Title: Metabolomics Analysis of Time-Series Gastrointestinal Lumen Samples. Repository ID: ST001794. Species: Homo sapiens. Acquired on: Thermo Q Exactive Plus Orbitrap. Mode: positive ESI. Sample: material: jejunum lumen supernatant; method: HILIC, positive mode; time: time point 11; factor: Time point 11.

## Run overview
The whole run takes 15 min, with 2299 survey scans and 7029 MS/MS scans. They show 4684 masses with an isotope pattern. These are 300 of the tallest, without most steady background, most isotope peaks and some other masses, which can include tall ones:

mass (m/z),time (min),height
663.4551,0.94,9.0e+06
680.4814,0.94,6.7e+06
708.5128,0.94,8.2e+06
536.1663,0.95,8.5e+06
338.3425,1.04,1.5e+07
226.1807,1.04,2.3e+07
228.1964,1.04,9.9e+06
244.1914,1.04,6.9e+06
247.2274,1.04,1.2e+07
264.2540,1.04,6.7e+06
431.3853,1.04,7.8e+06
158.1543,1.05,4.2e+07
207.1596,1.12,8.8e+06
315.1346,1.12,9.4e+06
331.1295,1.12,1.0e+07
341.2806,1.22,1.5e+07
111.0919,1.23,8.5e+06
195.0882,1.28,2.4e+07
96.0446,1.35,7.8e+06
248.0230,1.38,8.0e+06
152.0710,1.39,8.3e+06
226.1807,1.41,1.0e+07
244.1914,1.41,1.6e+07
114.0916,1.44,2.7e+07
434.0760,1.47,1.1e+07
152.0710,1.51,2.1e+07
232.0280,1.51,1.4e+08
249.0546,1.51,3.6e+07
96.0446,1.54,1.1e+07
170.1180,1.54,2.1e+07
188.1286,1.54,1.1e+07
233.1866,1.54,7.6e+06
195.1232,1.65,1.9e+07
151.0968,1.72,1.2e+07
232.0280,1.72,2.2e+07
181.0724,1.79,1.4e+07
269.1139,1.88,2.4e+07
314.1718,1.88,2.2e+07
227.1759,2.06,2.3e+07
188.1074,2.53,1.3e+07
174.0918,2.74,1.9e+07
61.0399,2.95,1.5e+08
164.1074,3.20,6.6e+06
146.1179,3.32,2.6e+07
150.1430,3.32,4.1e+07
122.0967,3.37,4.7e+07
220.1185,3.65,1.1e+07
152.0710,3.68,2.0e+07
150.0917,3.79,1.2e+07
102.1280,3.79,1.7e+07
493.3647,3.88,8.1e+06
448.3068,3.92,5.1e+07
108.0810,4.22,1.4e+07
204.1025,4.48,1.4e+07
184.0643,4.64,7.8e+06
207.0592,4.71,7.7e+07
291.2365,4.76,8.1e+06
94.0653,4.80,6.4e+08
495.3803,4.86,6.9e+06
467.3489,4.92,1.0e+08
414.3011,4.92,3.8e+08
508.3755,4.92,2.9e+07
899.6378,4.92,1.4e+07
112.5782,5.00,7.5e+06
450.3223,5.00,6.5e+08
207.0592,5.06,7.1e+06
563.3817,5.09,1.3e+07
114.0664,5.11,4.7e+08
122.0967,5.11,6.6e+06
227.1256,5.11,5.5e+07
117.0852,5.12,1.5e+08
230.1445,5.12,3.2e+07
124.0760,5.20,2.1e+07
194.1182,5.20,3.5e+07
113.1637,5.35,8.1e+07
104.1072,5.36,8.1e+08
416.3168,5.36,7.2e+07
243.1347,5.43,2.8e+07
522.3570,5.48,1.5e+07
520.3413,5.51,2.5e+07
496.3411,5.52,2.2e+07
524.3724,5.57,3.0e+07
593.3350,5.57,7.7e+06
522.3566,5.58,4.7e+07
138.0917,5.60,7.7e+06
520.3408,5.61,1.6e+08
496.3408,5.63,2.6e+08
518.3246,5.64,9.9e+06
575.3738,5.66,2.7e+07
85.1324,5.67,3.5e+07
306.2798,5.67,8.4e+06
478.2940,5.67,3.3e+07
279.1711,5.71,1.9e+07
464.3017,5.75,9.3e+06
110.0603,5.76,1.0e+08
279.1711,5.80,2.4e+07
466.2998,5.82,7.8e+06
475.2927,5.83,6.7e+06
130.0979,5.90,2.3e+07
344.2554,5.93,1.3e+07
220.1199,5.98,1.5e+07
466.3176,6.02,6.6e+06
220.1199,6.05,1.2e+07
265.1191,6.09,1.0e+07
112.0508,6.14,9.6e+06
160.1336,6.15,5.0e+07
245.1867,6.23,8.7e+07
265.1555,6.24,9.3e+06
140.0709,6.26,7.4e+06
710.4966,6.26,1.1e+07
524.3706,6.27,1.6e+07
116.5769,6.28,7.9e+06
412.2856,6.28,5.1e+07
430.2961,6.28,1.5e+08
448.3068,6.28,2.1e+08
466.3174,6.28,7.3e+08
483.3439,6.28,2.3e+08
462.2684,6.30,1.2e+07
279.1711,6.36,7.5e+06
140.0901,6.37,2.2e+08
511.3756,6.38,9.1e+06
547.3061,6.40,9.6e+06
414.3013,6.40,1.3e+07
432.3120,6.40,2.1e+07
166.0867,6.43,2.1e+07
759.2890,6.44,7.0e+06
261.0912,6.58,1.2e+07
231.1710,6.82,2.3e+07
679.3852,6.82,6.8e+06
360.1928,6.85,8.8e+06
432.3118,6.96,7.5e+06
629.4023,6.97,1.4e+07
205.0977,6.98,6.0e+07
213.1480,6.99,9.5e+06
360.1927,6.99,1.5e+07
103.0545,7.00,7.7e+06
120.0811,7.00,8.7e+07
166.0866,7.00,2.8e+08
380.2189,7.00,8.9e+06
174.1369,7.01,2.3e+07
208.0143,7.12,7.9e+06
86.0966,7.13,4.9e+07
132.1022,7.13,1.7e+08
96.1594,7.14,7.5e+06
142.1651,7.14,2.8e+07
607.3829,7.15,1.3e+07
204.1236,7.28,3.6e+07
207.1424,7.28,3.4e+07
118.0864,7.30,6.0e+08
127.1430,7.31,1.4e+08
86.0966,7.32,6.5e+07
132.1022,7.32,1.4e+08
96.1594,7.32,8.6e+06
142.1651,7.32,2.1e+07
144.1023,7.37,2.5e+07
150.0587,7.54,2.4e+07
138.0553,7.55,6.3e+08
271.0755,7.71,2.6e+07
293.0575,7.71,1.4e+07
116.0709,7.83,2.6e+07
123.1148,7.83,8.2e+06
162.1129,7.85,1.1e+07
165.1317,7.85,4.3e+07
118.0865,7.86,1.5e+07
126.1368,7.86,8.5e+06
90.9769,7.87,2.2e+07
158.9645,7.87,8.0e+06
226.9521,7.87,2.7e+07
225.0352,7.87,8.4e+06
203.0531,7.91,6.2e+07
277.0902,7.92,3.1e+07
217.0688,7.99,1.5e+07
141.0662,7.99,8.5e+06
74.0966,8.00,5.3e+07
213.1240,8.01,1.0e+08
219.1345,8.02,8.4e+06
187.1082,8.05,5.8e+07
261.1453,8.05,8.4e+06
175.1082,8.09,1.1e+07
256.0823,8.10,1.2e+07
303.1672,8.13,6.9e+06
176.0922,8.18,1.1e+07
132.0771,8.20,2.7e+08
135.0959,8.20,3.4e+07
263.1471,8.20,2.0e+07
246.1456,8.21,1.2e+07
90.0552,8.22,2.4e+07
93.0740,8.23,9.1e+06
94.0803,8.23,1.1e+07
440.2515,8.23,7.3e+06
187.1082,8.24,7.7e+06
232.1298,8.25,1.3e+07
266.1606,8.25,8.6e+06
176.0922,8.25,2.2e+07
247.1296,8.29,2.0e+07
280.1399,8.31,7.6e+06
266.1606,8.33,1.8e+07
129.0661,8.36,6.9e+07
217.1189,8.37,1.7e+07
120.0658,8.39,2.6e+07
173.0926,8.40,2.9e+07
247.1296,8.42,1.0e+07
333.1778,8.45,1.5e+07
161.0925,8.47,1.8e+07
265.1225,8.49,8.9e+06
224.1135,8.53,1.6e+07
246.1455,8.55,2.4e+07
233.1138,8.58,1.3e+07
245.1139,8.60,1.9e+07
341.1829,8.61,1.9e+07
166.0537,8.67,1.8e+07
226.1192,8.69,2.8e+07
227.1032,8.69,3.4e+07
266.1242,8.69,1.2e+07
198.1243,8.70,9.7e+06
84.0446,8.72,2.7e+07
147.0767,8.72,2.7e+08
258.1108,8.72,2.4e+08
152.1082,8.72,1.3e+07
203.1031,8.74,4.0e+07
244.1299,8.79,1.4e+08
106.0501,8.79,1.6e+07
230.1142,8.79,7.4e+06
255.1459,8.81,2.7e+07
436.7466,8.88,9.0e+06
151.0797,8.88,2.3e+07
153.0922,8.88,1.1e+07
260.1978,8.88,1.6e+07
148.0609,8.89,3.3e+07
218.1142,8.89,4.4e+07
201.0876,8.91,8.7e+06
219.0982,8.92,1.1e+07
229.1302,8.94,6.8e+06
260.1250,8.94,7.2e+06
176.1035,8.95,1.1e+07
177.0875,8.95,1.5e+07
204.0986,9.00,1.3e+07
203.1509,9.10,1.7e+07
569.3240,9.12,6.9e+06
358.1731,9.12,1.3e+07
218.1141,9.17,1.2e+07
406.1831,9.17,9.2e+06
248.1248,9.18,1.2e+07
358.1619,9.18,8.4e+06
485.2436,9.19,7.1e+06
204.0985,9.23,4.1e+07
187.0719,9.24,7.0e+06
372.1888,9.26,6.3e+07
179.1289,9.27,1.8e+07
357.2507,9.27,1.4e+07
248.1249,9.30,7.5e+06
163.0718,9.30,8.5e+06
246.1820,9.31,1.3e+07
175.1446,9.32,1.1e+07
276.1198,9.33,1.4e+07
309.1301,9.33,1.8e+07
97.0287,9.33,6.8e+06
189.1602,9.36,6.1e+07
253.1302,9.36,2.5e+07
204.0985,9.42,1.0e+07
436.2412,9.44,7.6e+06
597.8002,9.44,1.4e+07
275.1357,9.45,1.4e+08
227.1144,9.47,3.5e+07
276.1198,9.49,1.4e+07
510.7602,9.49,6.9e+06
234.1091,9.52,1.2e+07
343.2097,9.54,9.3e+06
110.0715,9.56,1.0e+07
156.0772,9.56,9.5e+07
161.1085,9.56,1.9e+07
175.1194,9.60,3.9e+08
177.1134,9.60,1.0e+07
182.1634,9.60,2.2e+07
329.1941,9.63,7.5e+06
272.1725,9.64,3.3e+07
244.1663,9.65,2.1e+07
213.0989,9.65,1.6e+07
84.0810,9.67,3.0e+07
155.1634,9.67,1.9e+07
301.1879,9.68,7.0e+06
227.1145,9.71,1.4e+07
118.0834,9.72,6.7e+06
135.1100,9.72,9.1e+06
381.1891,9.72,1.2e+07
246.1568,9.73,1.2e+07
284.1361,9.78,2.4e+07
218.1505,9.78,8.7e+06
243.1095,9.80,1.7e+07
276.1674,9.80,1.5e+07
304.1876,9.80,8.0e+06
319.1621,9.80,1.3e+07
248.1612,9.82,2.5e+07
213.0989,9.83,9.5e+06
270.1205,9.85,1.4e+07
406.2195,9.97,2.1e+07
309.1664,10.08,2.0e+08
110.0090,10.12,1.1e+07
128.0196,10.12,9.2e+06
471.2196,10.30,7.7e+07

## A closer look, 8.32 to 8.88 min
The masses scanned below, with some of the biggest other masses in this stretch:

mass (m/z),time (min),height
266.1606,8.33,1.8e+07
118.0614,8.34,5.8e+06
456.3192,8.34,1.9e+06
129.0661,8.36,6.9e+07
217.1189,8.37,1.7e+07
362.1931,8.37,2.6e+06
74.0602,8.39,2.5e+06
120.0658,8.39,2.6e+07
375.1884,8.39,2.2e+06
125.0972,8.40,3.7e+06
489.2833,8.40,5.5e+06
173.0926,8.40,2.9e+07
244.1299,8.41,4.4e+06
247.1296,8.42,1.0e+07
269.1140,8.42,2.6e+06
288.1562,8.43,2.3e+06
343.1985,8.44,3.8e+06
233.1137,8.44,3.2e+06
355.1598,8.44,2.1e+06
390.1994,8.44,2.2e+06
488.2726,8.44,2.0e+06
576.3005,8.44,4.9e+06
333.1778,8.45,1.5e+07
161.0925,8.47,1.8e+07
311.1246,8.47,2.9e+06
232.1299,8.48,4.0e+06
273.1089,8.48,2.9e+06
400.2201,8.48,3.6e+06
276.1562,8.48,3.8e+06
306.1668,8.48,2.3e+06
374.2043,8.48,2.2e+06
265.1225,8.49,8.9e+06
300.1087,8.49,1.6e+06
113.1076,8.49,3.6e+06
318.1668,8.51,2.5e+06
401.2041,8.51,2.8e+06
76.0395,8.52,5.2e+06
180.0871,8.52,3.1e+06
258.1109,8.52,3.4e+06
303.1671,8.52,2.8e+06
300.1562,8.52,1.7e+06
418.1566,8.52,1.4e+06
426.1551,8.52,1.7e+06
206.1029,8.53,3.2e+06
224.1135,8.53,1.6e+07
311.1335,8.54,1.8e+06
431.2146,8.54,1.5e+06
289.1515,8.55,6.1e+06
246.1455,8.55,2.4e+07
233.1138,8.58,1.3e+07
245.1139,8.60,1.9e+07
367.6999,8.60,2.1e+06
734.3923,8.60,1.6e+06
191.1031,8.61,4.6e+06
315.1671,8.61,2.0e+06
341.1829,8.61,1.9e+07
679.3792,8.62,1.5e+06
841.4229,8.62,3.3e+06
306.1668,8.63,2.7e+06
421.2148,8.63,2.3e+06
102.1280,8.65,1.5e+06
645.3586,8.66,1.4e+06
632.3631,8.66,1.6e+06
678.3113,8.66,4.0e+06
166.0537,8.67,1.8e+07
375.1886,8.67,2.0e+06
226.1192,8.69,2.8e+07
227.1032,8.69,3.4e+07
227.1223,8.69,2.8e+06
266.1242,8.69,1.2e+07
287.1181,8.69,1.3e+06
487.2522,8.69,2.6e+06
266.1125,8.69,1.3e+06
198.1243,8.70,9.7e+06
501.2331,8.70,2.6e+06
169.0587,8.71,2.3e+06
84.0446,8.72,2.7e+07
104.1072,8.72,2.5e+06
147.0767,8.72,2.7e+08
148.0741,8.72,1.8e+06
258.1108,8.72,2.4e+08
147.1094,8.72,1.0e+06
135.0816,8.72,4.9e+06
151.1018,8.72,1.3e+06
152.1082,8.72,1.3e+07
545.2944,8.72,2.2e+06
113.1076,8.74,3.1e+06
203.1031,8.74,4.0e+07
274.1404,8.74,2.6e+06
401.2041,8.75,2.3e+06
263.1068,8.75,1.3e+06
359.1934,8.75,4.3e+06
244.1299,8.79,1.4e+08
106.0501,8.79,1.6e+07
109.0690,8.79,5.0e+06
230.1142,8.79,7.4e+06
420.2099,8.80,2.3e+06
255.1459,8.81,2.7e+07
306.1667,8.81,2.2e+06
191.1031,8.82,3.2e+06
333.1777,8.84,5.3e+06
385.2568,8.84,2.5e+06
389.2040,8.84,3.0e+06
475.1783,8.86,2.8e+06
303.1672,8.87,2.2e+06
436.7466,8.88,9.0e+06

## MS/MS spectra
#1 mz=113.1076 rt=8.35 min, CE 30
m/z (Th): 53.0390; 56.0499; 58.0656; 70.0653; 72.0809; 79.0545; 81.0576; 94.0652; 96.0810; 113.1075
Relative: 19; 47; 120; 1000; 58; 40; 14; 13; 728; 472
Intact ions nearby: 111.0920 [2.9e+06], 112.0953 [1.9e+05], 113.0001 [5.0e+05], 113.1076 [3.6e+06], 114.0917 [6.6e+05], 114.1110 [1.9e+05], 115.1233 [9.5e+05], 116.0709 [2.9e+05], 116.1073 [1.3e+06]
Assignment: Ion C6H13N2+, likely [M+H]+ of C6H12N2; structure open. Confidence 0.96.
Annotated peaks:
- 113.1075 precursor
- 96.0810 C6H10N+ loss of NH3
- 72.0809 C4H10N+ loss of C2H3N
- 70.0653 C4H8N+ loss of C2H5N
- 58.0656 C3H8N+ loss of C3H5N
- 56.0499 C3H6N+ loss of C3H7N

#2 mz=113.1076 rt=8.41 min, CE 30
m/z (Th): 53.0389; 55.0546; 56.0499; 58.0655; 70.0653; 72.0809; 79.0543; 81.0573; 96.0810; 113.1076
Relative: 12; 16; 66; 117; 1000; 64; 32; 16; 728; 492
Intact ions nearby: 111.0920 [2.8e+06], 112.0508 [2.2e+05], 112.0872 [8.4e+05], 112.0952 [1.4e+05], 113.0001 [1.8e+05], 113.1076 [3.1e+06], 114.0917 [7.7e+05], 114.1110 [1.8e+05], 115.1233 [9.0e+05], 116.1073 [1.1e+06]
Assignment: Ion C6H13N2+, likely [M+H]+ of C6H12N2; structure open. Confidence 0.96.
Annotated peaks:
- 113.1076 precursor
- 96.0810 C6H10N+ loss of NH3
- 72.0809 C4H10N+ loss of C2H3N
- 70.0653 C4H8N+ loss of C2H5N
- 58.0655 C3H8N+ loss of C3H5N
- 56.0499 C3H6N+ loss of C3H7N

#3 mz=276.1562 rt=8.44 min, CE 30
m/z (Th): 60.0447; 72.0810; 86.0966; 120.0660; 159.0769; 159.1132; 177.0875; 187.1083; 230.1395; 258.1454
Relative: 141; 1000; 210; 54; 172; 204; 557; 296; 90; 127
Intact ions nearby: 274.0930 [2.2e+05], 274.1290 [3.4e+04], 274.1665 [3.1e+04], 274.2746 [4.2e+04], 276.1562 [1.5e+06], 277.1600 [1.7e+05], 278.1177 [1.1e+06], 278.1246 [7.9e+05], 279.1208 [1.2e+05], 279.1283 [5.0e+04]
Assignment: Ion C11H22N3O5+, likely [M+H]+ of C11H21N3O5; structure open. Confidence 0.91.
Annotated peaks:
- 258.1454 C11H20N3O4+ loss of H2O
- 187.1083 C8H15N2O3+ loss of C3H7NO2
- 177.0875 C6H13N2O4+ loss of C5H9NO
- 159.1132 C7H15N2O2+ loss of C4H7NO3
- 159.0769 C6H11N2O3+ loss of C5H11NO2
- 120.0660 C4H10NO3+ loss of C7H12N2O2
- 86.0966 C5H12N+ loss of C6H10N2O5
- 72.0810 C4H10N+
- 60.0447 C2H6NO+

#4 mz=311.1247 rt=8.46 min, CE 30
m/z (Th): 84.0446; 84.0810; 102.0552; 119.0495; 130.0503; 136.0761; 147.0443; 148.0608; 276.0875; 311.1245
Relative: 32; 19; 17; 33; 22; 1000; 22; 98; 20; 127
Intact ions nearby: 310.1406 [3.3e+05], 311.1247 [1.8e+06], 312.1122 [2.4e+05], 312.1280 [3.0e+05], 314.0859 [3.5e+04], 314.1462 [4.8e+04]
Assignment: Tentatively tyrosylglutamic acid, NC(Cc1ccc(O)cc1)C(=O)NC(CCC(=O)O)C(=O)O or a related isomer (C14H18N2O6, [M+H]+). Confidence 0.69. Class: Carboxylic acids and derivatives.
Annotated peaks:
- 311.1245 precursor
- 148.0608 C5H10NO4+ loss of C9H9NO2
- 136.0761 C8H10NO+ loss of C6H9NO5

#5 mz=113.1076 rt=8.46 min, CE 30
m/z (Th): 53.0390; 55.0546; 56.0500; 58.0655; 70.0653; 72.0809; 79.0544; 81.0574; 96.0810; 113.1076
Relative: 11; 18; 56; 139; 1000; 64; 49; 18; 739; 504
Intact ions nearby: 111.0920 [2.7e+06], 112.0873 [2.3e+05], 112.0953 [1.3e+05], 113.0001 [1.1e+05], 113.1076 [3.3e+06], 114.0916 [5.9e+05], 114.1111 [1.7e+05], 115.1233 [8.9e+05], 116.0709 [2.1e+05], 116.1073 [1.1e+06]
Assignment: Ion C6H13N2+, likely [M+H]+ of C6H12N2; structure open. Confidence 0.96.
Annotated peaks:
- 113.1076 precursor
- 96.0810 C6H10N+ loss of NH3
- 72.0809 C4H10N+ loss of C2H3N
- 70.0653 C4H8N+ loss of C2H5N
- 58.0655 C3H8N+ loss of C3H5N
- 56.0500 C3H6N+ loss of C3H7N

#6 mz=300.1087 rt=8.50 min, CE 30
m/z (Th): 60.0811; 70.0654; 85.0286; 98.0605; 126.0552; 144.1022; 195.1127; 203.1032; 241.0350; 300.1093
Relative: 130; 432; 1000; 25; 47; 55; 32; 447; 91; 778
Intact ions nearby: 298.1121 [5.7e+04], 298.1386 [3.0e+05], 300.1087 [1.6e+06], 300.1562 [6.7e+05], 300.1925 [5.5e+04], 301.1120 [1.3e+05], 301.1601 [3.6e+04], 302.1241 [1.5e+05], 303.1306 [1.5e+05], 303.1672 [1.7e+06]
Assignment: Ion C13H18NO7+, likely [M+H]+ of C13H17NO7; structure open. Confidence 0.83.
Annotated peaks:
- 300.1093 precursor
- 241.0350 C10H9O7+ loss of C3H9N
- 144.1022 C7H14NO2+ loss of C6H4O5
- 126.0552 C6H8NO2+ loss of C7H10O5
- 85.0286 C4H5O2+
- 70.0654 C4H8N+
- 60.0811 C3H10N+
Possible structures for C13H17NO7 [M+H]+ (probability):
- C[N+](C)(C)CC(CC(=O)[O-])OC(=O)c1ccc(C(=O)O)o1 (in silico) 12%
- C[N+](C)(C)CC(CC(=O)[O-])OC(=O)c1cocc1C(=O)O (in silico) 6%
- other 82%

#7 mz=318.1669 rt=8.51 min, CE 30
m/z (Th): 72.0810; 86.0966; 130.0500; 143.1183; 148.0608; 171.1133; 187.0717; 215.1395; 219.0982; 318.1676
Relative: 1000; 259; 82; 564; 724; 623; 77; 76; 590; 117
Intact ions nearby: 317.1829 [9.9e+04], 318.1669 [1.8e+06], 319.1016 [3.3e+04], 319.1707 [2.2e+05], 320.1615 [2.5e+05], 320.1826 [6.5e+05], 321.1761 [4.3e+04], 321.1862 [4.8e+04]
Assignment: Tentatively Ala-Val-Glu, CC(N)C(=O)NC(C(=O)NC(CCC(=O)O)C(=O)O)C(C)C or a related isomer (C13H23N3O6, [M+H]+). Confidence 0.51. Class: Polypeptides.
Annotated peaks:
- 318.1676 precursor
- 219.0982 C8H15N2O5+ loss of C5H9NO
- 215.1395 C10H19N2O3+ loss of C3H5NO3
- 187.0717 C7H11N2O4+ loss of C6H13NO2
- 171.1133 C8H15N2O2+ loss of C5H9NO4
- 148.0608 C5H10NO4+ loss of C8H14N2O2
- 143.1183 C7H15N2O+ loss of C6H9NO5
- 130.0500 C5H8NO3+ loss of C8H16N2O3
- 86.0966 C5H12N+
- 72.0810 C4H10N+
Possible structures for C13H23N3O6 [M+H]+ (probability):
- Ala-Val-Glu, CC(N)C(=O)NC(C(=O)NC(CCC(=O)O)C(=O)O)C(C)C 28%
- other 72%

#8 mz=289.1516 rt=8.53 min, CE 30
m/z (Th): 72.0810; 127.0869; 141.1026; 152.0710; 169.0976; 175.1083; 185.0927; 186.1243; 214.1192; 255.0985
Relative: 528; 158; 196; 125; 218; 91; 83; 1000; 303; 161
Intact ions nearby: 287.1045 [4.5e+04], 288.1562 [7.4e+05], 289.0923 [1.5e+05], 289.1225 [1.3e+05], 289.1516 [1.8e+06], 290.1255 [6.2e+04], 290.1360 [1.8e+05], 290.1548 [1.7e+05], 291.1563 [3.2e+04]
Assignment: Ion C11H21N4O5+, likely [M+H]+ of C11H20N4O5; structure open. Confidence 1.00.
Annotated peaks:
- 214.1192 C9H16N3O3+ loss of C2H5NO2
- 186.1243 C8H16N3O2+ loss of C3H5NO3
- 185.0927 C8H13N2O3+ loss of C3H8N2O2
- 175.1083 C7H15N2O3+ loss of C4H6N2O2
- 169.0976 C8H13N2O2+ loss of C3H8N2O3
- 152.0710 C8H10NO2+ loss of C3H11N3O3
- 141.1026 C7H13N2O+ loss of C4H8N2O4
- 127.0869 C6H11N2O+ loss of C5H10N2O4
- 72.0810 C4H10N+
Possible structures for C11H20N4O5 [M+H]+ (probability):
- Asn-Val-Gly, CC(C)C(NC(=O)C(N)CC(N)=O)C(=O)NCC(=O)O 18%
- other 82%

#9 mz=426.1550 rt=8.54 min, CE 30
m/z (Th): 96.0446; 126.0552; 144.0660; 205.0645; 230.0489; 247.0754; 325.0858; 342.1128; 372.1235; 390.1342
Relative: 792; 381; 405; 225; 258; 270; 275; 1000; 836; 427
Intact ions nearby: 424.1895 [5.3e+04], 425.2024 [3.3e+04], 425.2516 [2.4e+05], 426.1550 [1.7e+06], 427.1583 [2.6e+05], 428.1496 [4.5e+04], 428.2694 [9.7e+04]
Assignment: Ion C15H28N3O9S+, likely [M+H]+ of C15H27N3O9S; structure open. Confidence 0.96.
Annotated peaks:
- 390.1342 C15H24N3O7S+ loss of 2 H2O
- 372.1235 C15H22N3O6S+ loss of 3 H2O
- 342.1128 C14H20N3O5S+
- 325.0858 C14H17N2O5S+
- 247.0754 C9H15N2O4S+ loss of C6H13NO5
- 230.0489 C9H12NO4S+ loss of C6H16N2O5
- 144.0660 C6H10NO3+
- 126.0552 C6H8NO2+
- 96.0446 C5H6NO+

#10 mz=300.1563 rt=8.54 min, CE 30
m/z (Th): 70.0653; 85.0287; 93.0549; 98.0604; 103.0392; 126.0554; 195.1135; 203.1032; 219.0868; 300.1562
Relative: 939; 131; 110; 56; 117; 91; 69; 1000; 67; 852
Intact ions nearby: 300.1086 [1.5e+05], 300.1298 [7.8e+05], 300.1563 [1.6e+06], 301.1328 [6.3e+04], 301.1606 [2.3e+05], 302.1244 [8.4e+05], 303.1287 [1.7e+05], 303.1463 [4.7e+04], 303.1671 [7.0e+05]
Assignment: [M+H]+ of C13H21N3O5; probably Pro-Pro-Ser, O=C(O)C(CO)NC(=O)C1CCCN1C(=O)C1CCCN1 or a near isomer. Confidence 0.70. Class: Polypeptides.
Annotated peaks:
- 300.1562 precursor
- 203.1032 C8H15N2O4+ loss of C5H7NO
- 195.1135 C10H15N2O2+ loss of C3H7NO3
- 126.0554 C6H8NO2+ loss of C7H14N2O3
- 103.0392 C4H7O3+ loss of C9H15N3O2
- 98.0604 C5H8NO+
- 93.0549 C3H9O3+
- 85.0287 C4H5O2+
- 70.0653 C4H8N+

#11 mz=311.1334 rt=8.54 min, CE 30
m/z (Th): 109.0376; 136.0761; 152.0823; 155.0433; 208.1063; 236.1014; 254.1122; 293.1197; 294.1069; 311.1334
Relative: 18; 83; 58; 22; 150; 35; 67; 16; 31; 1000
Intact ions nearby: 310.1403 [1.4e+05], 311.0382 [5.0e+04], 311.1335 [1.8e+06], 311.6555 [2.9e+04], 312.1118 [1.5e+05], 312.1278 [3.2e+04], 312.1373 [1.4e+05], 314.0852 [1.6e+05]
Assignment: Comes out with scan 8, and the two masses fit one molecule, C11H20N4O5, as [M+H]+ there and [M+Na]+ here. So this ion is probably C11H20N4NaO5+.
Annotated peaks:
- 311.1334 precursor
- 294.1069 C11H17N3NaO5+ loss of NH3
- 254.1122 C9H17N3NaO4+ loss of C2H3NO
- 236.1014 C9H15N3NaO3+ loss of C2H5NO2
- 208.1063 C8H15N3NaO2+ loss of C3H5NO3
- 155.0433 C4H8N2NaO3+ loss of C7H12N2O2
- 152.0823 C7H10N3O+ loss of C4H10NNaO4
- 136.0761 C8H10NO+ loss of C3H10N3NaO4
- 109.0376 C3H6N2NaO+
Possible structures for C11H20N4O5 [M+Na]+ (probability):
- Val-Asn-Gly, CC(C)C(N)C(=O)NC(CC(N)=O)C(=O)NCC(=O)O 35%
- other 65%

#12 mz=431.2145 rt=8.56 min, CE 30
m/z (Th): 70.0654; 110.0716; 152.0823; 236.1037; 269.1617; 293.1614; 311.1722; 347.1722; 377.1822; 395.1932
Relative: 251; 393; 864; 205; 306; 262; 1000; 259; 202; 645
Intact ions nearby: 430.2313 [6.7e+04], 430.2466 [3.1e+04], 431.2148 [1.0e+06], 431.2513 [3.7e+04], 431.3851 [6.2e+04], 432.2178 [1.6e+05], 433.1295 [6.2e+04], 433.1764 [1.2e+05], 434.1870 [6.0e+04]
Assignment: Ion C18H31N4O8+, likely [M+H]+ of C18H30N4O8; structure open. Confidence 0.97. Class: Carboxylic acids and derivatives.
Annotated peaks:
- 395.1932 C18H27N4O6+ loss of 2 H2O
- 377.1822 C18H25N4O5+ loss of 3 H2O
- 347.1722 C17H23N4O4+
- 311.1722 C14H23N4O4+ loss of C4H8O4
- 293.1614 C14H21N4O3+ loss of C4H10O5
- 269.1617 C12H21N4O3+ loss of C6H10O5
- 236.1037 C11H14N3O3+ loss of C7H17NO5
- 152.0823 C7H10N3O+
- 110.0716 C5H8N3+
- 70.0654 C4H8N+
Possible structures for C18H30N4O8 [M+H]+ (probability):
- CC(C)CC(NC(=O)C(Cc1c[nH]cn1)NCC1(O)OC(CO)C(O)C1O)C(=O)O (in silico) 10%
- CC(C)CC(NC(=O)C(Cc1cnc[nH]1)NC1OC(CO)C(O)C(O)C1O)C(=O)O 6%
- other 84%

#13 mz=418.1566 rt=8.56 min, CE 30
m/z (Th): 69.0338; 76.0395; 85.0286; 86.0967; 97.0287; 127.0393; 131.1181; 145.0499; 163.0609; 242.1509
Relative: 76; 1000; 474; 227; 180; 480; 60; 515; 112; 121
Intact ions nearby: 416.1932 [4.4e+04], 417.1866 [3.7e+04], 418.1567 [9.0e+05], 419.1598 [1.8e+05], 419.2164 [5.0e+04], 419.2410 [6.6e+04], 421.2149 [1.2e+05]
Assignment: Small ions: 163.0609 C6H11O5+, 145.0499 C6H9O4+, 131.1181 C6H15N2O+, 127.0393 C6H7O3+, 97.0287 C5H5O2+, 86.0967 C5H12N+, 85.0286 C4H5O2+, 76.0395 C2H6NO2+, 69.0338 C4H5O+. Often a marker: 86.0967 (leucine or isoleucine immonium); isomers are possible.

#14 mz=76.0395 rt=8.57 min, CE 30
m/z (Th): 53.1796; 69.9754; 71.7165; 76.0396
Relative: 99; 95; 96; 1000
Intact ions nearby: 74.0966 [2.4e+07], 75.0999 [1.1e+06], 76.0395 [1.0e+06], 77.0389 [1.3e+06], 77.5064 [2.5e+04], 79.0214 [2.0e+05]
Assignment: Ion formula C2H6NO2+; adduct and structure open. Possibly formed in the source.

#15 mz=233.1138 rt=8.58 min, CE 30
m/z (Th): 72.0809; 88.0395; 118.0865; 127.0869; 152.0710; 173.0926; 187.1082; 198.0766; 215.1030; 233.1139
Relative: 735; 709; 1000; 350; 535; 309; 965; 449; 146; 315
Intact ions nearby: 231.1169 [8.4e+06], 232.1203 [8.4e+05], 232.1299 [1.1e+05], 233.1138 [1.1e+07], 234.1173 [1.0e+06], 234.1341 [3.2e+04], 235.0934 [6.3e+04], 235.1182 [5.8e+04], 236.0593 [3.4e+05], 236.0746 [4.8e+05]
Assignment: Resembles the [M+H]+ spectrum of aspartylleucine (CC(C)CC(NC(=O)C(N)CC(=O)O)C(=O)O, m/z 247.1288); the precursor differs by -CH2. Ion C9H17N2O5+, neutral C9H16N2O5. Most simply one CH2 fewer (demethylated form or lower homolog), position undetermined. The scaffold is a hypothesis.
Annotated peaks:
- 233.1139 precursor
- 215.1030 C9H15N2O4+ loss of H2O
- 198.0766 C9H12NO4+ loss of H2O + NH3
- 187.1082 C8H15N2O3+ loss of CH2O2
- 173.0926 C7H13N2O3+ loss of C2H4O2
- 152.0710 C8H10NO2+
- 127.0869 C6H11N2O+ loss of C3H6O4
- 118.0865 C5H12NO2+ loss of C4H5NO3
- 88.0395 C3H6NO2+ loss of C6H11NO3
- 72.0809 C4H10N+ loss of C5H7NO5

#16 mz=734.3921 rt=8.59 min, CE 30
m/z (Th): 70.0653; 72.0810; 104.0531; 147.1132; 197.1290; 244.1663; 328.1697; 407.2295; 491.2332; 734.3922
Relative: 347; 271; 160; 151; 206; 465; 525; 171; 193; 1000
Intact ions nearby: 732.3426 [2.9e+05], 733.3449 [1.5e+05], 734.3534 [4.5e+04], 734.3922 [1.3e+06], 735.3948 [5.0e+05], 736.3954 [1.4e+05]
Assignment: Ion C35H56N7O8S+, likely [M+H]+ of C35H55N7O8S; structure open. Confidence 0.99. Class: Polypeptides.
Annotated peaks:
- 734.3922 precursor
- 491.2332 C24H35N4O5S+
- 407.2295 C20H31N4O5+
- 244.1663 C11H22N3O3+
- 197.1290 C10H17N2O2+
- 147.1132 C6H15N2O2+
- 104.0531 C4H10NS+
- 72.0810 C4H10N+
- 70.0653 C4H8N+
Possible structures for C35H55N7O8S [M+H]+ (probability):
- CSCCC(N)C(=O)N1CCCC1C(=O)NC(C(=O)NC(Cc1ccc(O)cc1)C(=O)N1CCCC1C(=O)NC(CCCCN)C(=O)O)C(C)C (in silico) 14%
- other 86%

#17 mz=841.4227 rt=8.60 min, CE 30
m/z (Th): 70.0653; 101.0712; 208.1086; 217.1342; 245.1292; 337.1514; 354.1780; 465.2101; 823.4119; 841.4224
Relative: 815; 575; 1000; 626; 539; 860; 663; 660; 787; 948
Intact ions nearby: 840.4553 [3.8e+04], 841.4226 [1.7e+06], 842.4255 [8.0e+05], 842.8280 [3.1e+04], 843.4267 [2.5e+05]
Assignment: Losses from the precursor: H2O to 823.4119. Small ions: 101.0712 C4H9N2O+, 70.0653 C4H8N+. Often a marker: 70.0653 (proline immonium); isomers are possible.

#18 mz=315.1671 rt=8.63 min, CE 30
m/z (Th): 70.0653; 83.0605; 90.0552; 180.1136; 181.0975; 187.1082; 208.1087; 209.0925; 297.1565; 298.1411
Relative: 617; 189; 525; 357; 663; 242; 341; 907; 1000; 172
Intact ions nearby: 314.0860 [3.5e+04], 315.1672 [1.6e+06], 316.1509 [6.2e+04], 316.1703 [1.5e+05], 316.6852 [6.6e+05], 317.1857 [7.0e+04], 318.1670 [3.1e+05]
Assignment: Ion C13H23N4O5+, likely [M+H]+ of C13H22N4O5; structure open. Confidence 0.99.
Annotated peaks:
- 298.1411 C13H20N3O5+ loss of NH3
- 297.1565 C13H21N4O4+ loss of H2O
- 209.0925 C10H13N2O3+ loss of C3H10N2O2
- 208.1087 C10H14N3O2+ loss of C3H9NO3
- 187.1082 C8H15N2O3+ loss of C5H8N2O2
- 181.0975 C9H13N2O2+ loss of C4H10N2O3
- 180.1136 C9H14N3O+ loss of C4H9NO4
- 90.0552 C3H8NO2+
- 83.0605 C4H7N2+
- 70.0653 C4H8N+

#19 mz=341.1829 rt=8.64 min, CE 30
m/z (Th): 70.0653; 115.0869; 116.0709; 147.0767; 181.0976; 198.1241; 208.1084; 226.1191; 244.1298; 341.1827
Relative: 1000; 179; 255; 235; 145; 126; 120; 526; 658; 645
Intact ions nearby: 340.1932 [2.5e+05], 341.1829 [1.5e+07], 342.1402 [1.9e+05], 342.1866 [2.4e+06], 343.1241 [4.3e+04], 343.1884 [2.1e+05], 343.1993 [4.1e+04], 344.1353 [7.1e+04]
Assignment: Ion formula C15H25N4O5+; adduct and structure open. Confidence 1.00. Class: Polypeptides.
Annotated peaks:
- 341.1827 precursor
- 244.1298 C10H18N3O4+ loss of C5H7NO
- 226.1191 C10H16N3O3+ loss of C5H9NO2
- 208.1084 C10H14N3O2+ loss of C5H11NO3
- 198.1241 C9H16N3O2+ loss of C6H9NO3
- 181.0976 C9H13N2O2+ loss of C6H12N2O3
- 147.0767 C5H11N2O3+ loss of C10H14N2O2
- 116.0709 C5H10NO2+
- 115.0869 C5H11N2O+
- 70.0653 C4H8N+

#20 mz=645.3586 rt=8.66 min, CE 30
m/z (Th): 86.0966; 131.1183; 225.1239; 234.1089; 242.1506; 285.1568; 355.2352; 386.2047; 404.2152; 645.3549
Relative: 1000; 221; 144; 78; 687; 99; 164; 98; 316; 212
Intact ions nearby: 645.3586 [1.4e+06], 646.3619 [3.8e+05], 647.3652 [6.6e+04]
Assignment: Ion C27H49N8O10+, likely [M+H]+ of C27H48N8O10; structure open. Confidence 1.00.
Annotated peaks:
- 645.3549 precursor
- 404.2152 C16H30N5O7+
- 386.2047 C16H28N5O6+
- 355.2352 C17H31N4O4+
- 242.1506 C11H20N3O3+
- 234.1089 C8H16N3O5+
- 225.1239 C11H17N2O3+
- 131.1183 C6H15N2O+
- 86.0966 C5H12N+

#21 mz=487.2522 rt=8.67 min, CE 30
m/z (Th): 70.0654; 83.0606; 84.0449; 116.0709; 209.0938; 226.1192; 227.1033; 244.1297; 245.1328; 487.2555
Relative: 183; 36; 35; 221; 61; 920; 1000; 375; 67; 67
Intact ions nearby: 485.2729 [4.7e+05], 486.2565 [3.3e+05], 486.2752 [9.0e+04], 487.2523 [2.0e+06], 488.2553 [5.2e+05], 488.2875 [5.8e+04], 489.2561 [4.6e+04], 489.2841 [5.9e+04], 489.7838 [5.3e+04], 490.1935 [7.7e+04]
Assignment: Ion formula C20H35N6O8+; adduct and structure open. Confidence 0.99. Class: Carboxylic acids and derivatives.
Annotated peaks:
- 487.2555 precursor
- 244.1297 C10H18N3O4+
- 227.1033 C10H15N2O4+
- 226.1192 C10H16N3O3+
- 116.0709 C5H10NO2+
- 70.0654 C4H8N+

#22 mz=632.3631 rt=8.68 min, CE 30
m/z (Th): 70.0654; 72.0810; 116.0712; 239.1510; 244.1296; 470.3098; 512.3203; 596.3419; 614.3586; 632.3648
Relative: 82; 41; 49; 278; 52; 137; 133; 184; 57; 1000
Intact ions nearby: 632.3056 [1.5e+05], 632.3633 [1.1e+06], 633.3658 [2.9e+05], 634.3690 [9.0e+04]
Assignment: Losses from the precursor: 2 H2O to 596.3419, C6H10O5 to 470.3098. Small ions: 116.0712 C5H10NO2+, 72.0810 C4H10N+, 70.0654 C4H8N+. Often a marker: 70.0654 (proline immonium); isomers are possible.

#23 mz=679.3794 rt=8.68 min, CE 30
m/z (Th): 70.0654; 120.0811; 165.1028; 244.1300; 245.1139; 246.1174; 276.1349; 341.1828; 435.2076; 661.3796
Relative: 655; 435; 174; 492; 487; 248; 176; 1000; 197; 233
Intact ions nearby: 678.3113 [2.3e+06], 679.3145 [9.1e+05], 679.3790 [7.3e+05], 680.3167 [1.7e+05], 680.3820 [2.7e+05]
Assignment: Small ions: 165.1028 C9H13N2O+, 120.0811 C8H10N+, 70.0654 C4H8N+. Often a marker: 120.0811 (phenylalanine immonium), 70.0654 (proline immonium); isomers are possible. Tentative formulas, best first: C31H51N8O9+, score 0.22. The spectrum may be mixed.

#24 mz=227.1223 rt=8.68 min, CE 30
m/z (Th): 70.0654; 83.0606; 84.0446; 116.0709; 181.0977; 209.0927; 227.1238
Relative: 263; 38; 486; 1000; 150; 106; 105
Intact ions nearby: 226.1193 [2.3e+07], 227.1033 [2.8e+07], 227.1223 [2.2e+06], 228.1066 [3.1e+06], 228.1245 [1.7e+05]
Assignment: Ion C10H16N3O3+, likely [M+H]+ of C10H15N3O3; structure open. Confidence 0.89. Class: Carboxylic acids and derivatives. What was isolated is the M+1 isotope of that ion. The spectrum may be mixed.

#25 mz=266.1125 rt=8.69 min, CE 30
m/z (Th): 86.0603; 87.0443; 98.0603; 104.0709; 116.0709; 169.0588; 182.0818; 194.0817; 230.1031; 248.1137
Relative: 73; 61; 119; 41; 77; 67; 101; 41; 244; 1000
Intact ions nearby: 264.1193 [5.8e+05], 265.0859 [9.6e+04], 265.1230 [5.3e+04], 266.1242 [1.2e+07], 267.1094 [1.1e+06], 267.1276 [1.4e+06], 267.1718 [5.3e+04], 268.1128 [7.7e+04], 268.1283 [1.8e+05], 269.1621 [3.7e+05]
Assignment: Ion formula probably C10H17N3NaO4+. Much of the strong signal is not assigned to this ion. The spectrum may be mixed.

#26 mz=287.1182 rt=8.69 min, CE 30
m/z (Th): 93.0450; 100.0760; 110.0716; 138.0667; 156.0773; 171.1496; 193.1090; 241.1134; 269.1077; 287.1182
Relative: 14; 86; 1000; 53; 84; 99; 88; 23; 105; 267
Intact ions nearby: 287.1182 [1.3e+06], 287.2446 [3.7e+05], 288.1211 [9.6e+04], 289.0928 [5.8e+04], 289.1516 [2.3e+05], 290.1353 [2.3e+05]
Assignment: Ion C11H19N4O3S+, likely [M+H]+ of C11H18N4O3S; structure open. Confidence 0.95. Class: Carboxylic acids and derivatives.
Annotated peaks:
- 287.1182 precursor
- 269.1077 C11H17N4O2S+ loss of H2O
- 193.1090 C9H13N4O+ loss of C2H6O2S
- 171.1496 C9H19N2O+ loss of C2N2O2S
- 156.0773 C6H10N3O2+ loss of C5H9NOS
- 138.0667 C6H8N3O+ loss of C5H11NO2S
- 110.0716 C5H8N3+ loss of C6H11NO3S
- 100.0760 C5H10NO+ loss of C6H9N3O2S

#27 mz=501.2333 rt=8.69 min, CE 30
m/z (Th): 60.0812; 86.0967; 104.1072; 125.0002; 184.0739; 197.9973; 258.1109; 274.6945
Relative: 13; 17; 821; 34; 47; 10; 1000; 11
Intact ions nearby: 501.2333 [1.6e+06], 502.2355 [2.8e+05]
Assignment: Small ions: 104.1072 C5H14NO+. Often a marker: 104.1072 (choline); isomers are possible. Tentative formulas, best first: C23H34N4NaO7+, score 0.33.

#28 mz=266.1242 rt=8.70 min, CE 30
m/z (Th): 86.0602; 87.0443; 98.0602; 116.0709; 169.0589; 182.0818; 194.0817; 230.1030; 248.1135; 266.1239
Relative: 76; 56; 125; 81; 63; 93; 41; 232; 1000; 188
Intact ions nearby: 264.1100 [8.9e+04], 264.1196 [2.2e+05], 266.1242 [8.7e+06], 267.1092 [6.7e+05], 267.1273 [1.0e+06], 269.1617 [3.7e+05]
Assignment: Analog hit: a known compound | O=CC(NCC(O)CO)C(O)C(O)C(O)CO | [M+H]+ | delta +12.0000 | +C. So [M+H]+ of C10H19NO7. The link is tentative.
Annotated peaks:
- 266.1239 precursor
- 248.1135 C10H18NO6+ loss of H2O
- 230.1030 C10H16NO5+ loss of 2 H2O
- 194.0817 C10H12NO3+
- 182.0818 C9H12NO3+
- 116.0709 C5H10NO2+ loss of C5H10O5
- 98.0602 C5H8NO+ loss of C5H12O6
- 86.0602 C4H8NO+ loss of C6H12O6

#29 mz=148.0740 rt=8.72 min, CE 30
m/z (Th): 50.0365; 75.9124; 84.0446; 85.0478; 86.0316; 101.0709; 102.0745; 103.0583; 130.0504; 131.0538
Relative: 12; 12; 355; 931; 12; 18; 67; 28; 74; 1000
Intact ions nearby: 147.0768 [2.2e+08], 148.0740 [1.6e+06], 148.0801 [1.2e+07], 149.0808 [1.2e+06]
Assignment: Small ions: 84.0446 C4H6NO+. Often a marker: 84.0446 (glutamate or glutamine fragment); isomers are possible. The spectrum may be mixed.

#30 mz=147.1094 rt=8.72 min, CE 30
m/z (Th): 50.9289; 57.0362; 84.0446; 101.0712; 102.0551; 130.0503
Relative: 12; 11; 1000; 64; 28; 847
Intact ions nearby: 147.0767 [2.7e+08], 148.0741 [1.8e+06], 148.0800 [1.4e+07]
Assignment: No annotation. The spectrum may be mixed.

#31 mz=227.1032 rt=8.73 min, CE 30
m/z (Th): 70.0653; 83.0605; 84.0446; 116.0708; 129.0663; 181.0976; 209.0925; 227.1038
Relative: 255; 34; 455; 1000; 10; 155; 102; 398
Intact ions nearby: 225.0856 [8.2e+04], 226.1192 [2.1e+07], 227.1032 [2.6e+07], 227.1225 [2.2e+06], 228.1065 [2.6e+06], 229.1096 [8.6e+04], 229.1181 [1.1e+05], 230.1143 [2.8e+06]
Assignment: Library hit: PyroGlu-Pro; C10H14N2O4; [M+H]+; O=C1CCC(C(=O)N2CCCC2C(=O)O)N1. (Organic acids and derivatives / Carboxylic acids and derivatives).
Annotated peaks:
- 227.1038 precursor
- 209.0925 C10H13N2O3+ loss of H2O
- 181.0976 C9H13N2O2+ loss of CH2O2
- 116.0708 C5H10NO2+ loss of C5H5NO2
- 84.0446 C4H6NO+ (piece *C1CCC(=O)N1)
- 70.0653 C4H8N+ pyrrolinium (proline/pyrrolidine immonium)

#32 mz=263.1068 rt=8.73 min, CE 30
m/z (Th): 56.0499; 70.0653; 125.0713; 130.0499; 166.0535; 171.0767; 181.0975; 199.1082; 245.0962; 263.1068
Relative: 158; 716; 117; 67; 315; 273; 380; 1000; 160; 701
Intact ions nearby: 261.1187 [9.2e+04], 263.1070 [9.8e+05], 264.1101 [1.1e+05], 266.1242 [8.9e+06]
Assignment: Ion C10H19N2O4S+, likely [M+H]+ of C10H18N2O4S; structure open. Confidence 0.96. Class: Carboxylic acids and derivatives.
Annotated peaks:
- 263.1068 precursor
- 245.0962 C10H17N2O3S+ loss of H2O
- 199.1082 C9H15N2O3+ loss of CH4OS
- 181.0975 C9H13N2O2+
- 171.0767 C7H11N2O3+ loss of C3H8OS
- 166.0535 C5H12NO3S+ loss of C5H7NO
- 130.0499 C5H8NO3+ loss of C5H11NOS
- 125.0713 C6H9N2O+ loss of C4H10O3S
- 70.0653 C4H8N+ loss of C6H11NO4S
- 56.0499 C3H6N+
Possible structures for C10H18N2O4S [M+H]+ (probability):
- CS(=O)CCC(N)C(=O)N1CCCC1C(=O)O (in silico) 15%
- other 85%

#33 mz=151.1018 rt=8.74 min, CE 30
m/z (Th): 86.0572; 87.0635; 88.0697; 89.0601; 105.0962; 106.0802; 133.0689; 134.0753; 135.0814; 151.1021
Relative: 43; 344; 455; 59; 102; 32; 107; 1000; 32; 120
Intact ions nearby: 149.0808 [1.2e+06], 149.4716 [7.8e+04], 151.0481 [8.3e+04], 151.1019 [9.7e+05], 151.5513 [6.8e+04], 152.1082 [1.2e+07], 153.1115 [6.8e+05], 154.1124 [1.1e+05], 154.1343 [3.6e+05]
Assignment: Losses from the precursor: NH3 to 134.0753, CH2O2 to 105.0962.

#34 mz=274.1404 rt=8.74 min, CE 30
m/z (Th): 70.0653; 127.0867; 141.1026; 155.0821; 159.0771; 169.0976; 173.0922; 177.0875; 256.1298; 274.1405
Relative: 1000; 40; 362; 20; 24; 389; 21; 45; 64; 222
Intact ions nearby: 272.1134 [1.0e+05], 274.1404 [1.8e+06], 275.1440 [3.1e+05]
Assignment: Ion C11H20N3O5+, likely [M+H]+ of C11H19N3O5; structure open. Confidence 0.97. Class: Polypeptides.
Annotated peaks:
- 274.1405 precursor
- 256.1298 C11H18N3O4+ loss of H2O
- 177.0875 C6H13N2O4+ loss of C5H7NO
- 169.0976 C8H13N2O2+ loss of C3H7NO3
- 141.1026 C7H13N2O+ loss of C4H7NO4
- 127.0867 C6H11N2O+ loss of C5H9NO4
- 70.0653 C4H8N+
Possible structures for C11H19N3O5 [M+H]+ (probability):
- Pro-Ala-Ser, CC(NC(=O)C1CCCN1)C(=O)NC(CO)C(=O)O 16%
- Ala-Pro-Ser, CC(N)C(=O)N1CCCC1C(=O)NC(CO)C(=O)O 5%
- other 79%

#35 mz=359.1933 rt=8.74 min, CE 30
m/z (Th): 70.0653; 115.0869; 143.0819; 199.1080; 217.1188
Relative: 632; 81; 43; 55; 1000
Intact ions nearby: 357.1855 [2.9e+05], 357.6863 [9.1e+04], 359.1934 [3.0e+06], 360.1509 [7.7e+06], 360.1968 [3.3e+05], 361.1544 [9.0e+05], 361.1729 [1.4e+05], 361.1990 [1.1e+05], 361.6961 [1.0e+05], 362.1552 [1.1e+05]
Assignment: Ion C15H27N4O6+, likely [M+H]+ of C15H26N4O6; structure open. Confidence 1.00. Class: Polypeptides.
Annotated peaks:
- 217.1188 C9H17N2O4+ loss of C6H10N2O2
- 199.1080 C9H15N2O3+ loss of C6H12N2O3
- 143.0819 C6H11N2O2+
- 115.0869 C5H11N2O+
- 70.0653 C4H8N+
Possible structures for C15H26N4O6 [M+H]+ (probability):
- CC(N)C(=O)NC(C)C(=O)N1CCCC1C(=O)NC(C(=O)O)C(C)O (in silico) 20%
- other 80%

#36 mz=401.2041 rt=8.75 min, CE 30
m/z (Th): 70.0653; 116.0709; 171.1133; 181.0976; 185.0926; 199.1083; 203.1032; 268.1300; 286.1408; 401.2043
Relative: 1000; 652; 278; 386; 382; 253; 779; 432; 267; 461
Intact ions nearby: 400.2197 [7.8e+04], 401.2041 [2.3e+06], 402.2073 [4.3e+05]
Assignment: Ion C17H29N4O7+, likely [M+H]+ of C17H28N4O7; structure open. Confidence 1.00. Class: Polypeptides.
Annotated peaks:
- 401.2043 precursor
- 286.1408 C12H20N3O5+ loss of C5H9NO2
- 268.1300 C12H18N3O4+ loss of C5H11NO3
- 203.1032 C8H15N2O4+ loss of C9H14N2O3
- 199.1083 C9H15N2O3+
- 185.0926 C8H13N2O3+
- 181.0976 C9H13N2O2+
- 171.1133 C8H15N2O2+
- 116.0709 C5H10NO2+
- 70.0653 C4H8N+
Possible structures for C17H28N4O7 [M+H]+ (probability):
- CC(O)C(NC(=O)C1CCCN1)C(=O)NC(CO)C(=O)N1CCCC1C(=O)O (in silico) 18%
- other 82%

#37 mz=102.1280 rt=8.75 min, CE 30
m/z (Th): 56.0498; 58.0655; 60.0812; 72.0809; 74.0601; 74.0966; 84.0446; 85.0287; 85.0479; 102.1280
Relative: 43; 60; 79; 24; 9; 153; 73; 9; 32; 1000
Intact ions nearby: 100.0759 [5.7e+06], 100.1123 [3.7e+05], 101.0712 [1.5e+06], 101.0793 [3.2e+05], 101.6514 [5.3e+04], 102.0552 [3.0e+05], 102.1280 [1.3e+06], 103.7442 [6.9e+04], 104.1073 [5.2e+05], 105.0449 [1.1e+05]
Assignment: Ion formula C6H16N+; adduct and structure open. Confidence 1.00. Class: Organonitrogen compounds.
Annotated peaks:
- 102.1280 precursor
- 74.0966 C4H12N+ loss of C2H4
- 72.0809 C4H10N+ loss of C2H6
- 60.0812 C3H10N+ loss of C3H6
- 58.0655 C3H8N+ loss of C3H8

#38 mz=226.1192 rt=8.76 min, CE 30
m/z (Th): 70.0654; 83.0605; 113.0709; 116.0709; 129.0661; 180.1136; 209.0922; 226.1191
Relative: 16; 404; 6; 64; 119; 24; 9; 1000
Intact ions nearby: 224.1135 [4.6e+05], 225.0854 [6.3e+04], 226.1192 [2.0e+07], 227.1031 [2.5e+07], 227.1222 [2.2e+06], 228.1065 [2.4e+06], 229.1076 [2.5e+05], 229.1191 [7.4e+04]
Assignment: Ion formula C10H16N3O3+; adduct and structure open. Confidence 1.00. Class: Carboxylic acids and derivatives.
Annotated peaks:
- 226.1191 precursor
- 180.1136 C9H14N3O+ loss of CH2O2
- 129.0661 C5H9N2O2+ loss of C5H7NO
- 116.0709 C5H10NO2+ loss of C5H6N2O
- 83.0605 C4H7N2+ loss of C6H9NO3

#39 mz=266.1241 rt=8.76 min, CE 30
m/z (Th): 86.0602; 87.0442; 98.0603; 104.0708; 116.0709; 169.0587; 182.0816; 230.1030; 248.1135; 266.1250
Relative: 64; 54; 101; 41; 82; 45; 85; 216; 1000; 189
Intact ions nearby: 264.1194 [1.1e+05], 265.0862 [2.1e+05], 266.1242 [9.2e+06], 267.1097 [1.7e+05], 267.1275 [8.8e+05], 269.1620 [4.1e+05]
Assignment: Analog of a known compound (O=CC(NCC(O)CO)C(O)C(O)C(O)CO); mass difference +12.0000, +C. Formula C10H19NO7, [M+H]+. The link is tentative.
Annotated peaks:
- 266.1250 precursor
- 248.1135 C10H18NO6+ loss of H2O
- 230.1030 C10H16NO5+ loss of 2 H2O
- 182.0816 C9H12NO3+
- 116.0709 C5H10NO2+ loss of C5H10O5
- 104.0708 C4H10NO2+ loss of C6H10O5
- 98.0603 C5H8NO+ loss of C5H12O6
- 86.0602 C4H8NO+ loss of C6H12O6

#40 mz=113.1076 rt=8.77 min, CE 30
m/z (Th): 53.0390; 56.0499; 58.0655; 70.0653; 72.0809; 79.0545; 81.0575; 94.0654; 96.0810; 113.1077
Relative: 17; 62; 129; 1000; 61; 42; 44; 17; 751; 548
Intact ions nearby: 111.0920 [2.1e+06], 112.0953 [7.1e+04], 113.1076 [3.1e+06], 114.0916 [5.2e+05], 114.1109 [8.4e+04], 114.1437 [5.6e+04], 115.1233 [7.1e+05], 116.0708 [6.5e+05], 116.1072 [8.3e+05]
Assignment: Ion formula C6H13N2+; adduct and structure open. Confidence 1.00.
Annotated peaks:
- 113.1077 precursor
- 96.0810 C6H10N+ loss of NH3
- 72.0809 C4H10N+ loss of C2H3N
- 70.0653 C4H8N+ loss of C2H5N
- 58.0655 C3H8N+ loss of C3H5N
- 56.0499 C3H6N+ loss of C3H7N

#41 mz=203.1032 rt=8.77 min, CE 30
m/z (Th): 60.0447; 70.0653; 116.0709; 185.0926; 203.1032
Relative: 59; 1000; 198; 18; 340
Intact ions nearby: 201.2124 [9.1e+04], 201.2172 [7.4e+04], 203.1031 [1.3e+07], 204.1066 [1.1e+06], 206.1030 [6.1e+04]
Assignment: Ion C8H15N2O4+, likely [M+H]+ of C8H14N2O4; structure open. Confidence 1.00. Class: Carboxylic acids and derivatives.
Annotated peaks:
- 203.1032 precursor
- 116.0709 C5H10NO2+ loss of C3H5NO2
- 70.0653 C4H8N+ loss of C4H7NO4
- 60.0447 C2H6NO+ loss of C6H9NO3

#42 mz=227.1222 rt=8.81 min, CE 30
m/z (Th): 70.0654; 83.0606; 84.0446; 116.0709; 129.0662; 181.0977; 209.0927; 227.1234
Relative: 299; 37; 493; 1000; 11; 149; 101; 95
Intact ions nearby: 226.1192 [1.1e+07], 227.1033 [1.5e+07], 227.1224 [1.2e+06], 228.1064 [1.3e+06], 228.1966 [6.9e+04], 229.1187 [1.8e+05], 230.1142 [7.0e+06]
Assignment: Ion C10H16N3O3+, likely [M+H]+ of C10H15N3O3; structure open. What was isolated is the M+1 isotope of that ion. Confidence 0.76. The spectrum may be mixed.

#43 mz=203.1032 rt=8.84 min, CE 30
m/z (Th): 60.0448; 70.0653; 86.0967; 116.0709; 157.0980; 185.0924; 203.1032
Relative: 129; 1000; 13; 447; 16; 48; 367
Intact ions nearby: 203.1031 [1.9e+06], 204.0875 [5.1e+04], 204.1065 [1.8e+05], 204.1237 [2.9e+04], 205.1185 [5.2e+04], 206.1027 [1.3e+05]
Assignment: [M+H]+ of C8H14N2O4; probably Ser-Pro, NC(CO)C(=O)N1CCCC1C(=O)O or a near isomer. Confidence 0.71. Class: Carboxylic acids and derivatives.
Annotated peaks:
- 203.1032 precursor
- 185.0924 C8H13N2O3+ loss of H2O
- 116.0709 C5H10NO2+ loss of C3H5NO2
- 70.0653 C4H8N+ loss of C4H7NO4
- 60.0448 C2H6NO+ loss of C6H9NO3

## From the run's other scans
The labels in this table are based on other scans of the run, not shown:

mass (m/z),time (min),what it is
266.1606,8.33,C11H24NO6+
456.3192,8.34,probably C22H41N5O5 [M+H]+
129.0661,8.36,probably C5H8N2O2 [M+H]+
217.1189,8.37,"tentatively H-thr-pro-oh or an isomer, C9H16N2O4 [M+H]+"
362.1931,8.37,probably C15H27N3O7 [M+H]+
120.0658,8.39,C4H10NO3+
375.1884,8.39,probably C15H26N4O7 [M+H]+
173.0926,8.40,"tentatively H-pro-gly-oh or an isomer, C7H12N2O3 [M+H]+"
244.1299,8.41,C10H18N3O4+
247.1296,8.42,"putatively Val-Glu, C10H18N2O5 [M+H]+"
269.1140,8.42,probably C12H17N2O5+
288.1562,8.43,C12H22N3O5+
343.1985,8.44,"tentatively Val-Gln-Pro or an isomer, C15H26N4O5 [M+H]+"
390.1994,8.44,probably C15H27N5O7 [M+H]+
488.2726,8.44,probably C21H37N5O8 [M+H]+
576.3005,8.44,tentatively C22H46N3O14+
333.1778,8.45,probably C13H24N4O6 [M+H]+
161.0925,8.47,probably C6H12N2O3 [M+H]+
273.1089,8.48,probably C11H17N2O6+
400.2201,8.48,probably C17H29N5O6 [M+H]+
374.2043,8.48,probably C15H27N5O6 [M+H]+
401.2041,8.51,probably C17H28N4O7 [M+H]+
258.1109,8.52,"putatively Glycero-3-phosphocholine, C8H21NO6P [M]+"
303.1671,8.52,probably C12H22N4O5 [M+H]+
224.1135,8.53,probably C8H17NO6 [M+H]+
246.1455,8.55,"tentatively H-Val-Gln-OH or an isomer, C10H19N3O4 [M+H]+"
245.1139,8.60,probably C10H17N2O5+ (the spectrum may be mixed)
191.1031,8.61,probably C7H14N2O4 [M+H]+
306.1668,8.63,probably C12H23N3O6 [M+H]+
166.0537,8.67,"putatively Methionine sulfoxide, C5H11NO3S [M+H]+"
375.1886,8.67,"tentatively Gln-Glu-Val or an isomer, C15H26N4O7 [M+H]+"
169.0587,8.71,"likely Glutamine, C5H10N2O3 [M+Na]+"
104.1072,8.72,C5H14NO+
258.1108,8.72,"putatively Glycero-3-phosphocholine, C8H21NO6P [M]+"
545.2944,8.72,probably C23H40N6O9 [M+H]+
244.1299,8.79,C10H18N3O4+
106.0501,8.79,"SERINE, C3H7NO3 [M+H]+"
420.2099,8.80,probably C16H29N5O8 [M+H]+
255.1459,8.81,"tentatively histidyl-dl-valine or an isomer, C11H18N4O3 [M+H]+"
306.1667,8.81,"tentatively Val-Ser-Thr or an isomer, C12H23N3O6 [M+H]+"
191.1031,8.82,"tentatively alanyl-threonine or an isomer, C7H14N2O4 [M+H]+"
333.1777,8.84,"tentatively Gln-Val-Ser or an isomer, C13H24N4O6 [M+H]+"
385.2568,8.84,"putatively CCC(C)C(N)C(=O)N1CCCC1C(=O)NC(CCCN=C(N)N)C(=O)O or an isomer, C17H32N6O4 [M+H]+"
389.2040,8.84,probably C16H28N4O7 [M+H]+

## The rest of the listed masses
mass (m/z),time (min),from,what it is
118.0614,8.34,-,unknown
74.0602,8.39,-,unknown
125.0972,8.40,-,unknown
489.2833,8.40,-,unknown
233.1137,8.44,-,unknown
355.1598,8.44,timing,probably [M+Na]+ of the molecule that gives 333.1778 (C13H24N4O6)
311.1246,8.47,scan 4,"tentatively tyrosylglutamic acid or an isomer, C14H18N2O6 [M+H]+"
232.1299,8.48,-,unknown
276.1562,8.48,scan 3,probably C11H21N3O5 [M+H]+
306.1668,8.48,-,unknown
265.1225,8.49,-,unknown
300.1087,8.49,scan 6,probably C13H17NO7 [M+H]+
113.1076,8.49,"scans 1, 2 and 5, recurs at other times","probably C6H12N2 [M+H]+ (perhaps background, or a peak's tail)"
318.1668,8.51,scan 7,"tentatively Ala-Val-Glu or an isomer, C13H23N3O6 [M+H]+"
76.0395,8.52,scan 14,probably C2H6NO2+
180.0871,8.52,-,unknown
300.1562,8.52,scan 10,"likely Pro-Pro-Ser or an isomer, C13H21N3O5 [M+H]+"
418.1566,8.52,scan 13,unknown
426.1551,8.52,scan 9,probably C15H27N3O9S [M+H]+
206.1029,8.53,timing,probably [M+H-H2O]+ of the molecule that gives 224.1135 (C8H17NO6)
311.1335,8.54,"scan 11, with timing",probably [M+Na]+ of the molecule that gives 289.1515 (C11H20N4O5)
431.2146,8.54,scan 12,probably C18H30N4O8 [M+H]+
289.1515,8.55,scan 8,probably C11H20N4O5 [M+H]+
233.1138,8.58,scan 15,probably C9H16N2O5 [M+H]+
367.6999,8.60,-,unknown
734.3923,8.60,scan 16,probably C35H55N7O8S [M+H]+
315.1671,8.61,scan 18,probably C13H22N4O5 [M+H]+
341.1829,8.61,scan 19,C15H25N4O5+
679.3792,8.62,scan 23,unknown
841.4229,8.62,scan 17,unknown
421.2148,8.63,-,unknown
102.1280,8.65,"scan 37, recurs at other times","C6H16N+ (perhaps background, or a peak's tail)"
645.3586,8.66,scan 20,probably C27H48N8O10 [M+H]+
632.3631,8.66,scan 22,unknown
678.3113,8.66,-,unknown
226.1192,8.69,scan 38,C10H16N3O3+
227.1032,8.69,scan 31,"putatively PyroGlu-Pro, C10H14N2O4 [M+H]+"
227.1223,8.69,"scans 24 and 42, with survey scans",probably an isotope peak of 226.1192
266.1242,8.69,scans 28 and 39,probably C10H19NO7 [M+H]+
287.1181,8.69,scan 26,probably C11H18N4O3S [M+H]+
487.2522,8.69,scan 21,C20H35N6O8+
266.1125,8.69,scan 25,tentatively C10H17N3NaO4+ (the spectrum may be mixed)
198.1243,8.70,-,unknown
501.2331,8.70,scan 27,unknown
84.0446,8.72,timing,probably an in-source fragment of the molecule that gives 227.1032 (putatively PyroGlu-Pro)
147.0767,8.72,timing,probably [M+H]+ of the molecule that gives 169.0587 (likely Glutamine)
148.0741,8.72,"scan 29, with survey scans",probably an isotope peak of 147.0767
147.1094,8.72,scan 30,unknown
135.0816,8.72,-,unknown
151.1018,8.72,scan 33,unknown
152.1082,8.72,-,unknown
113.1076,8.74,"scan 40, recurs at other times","C6H13N2+ (perhaps background, or a peak's tail)"
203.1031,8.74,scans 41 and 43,"likely Ser-Pro or an isomer, C8H14N2O4 [M+H]+"
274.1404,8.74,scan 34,probably C11H19N3O5 [M+H]+
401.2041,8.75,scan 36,probably C17H28N4O7 [M+H]+
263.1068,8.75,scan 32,probably C10H18N2O4S [M+H]+
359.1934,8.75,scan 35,probably C15H26N4O6 [M+H]+
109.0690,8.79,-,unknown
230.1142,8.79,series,"likely a PEG-type polymer or detergent, one of a series 44.026 Da apart in neutral mass"
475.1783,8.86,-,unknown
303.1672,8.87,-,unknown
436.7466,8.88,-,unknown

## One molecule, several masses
- At 8.45 min, 2 masses probably come from one molecule, C13H24N4O6: 333.1778 [M+H]+ and 355.1598 [M+Na]+.
- At 8.53 min, 2 masses probably come from one molecule, C8H17NO6: 224.1135 [M+H]+ and 206.1029 [M+H-H2O]+.
- At 8.55 min, 2 masses probably come from one molecule, C11H20N4O5: 289.1515 [M+H]+ and 311.1335 [M+Na]+.
- At 8.69 min, 2 masses probably come from one molecule, putatively PyroGlu-Pro (C10H14N2O4): 227.1032 [M+H]+ and 84.0446 fragment.
- At 8.71 min, 2 masses probably come from one molecule, likely Glutamine (C5H10N2O3): 169.0587 [M+Na]+ and 147.0767 [M+H]+.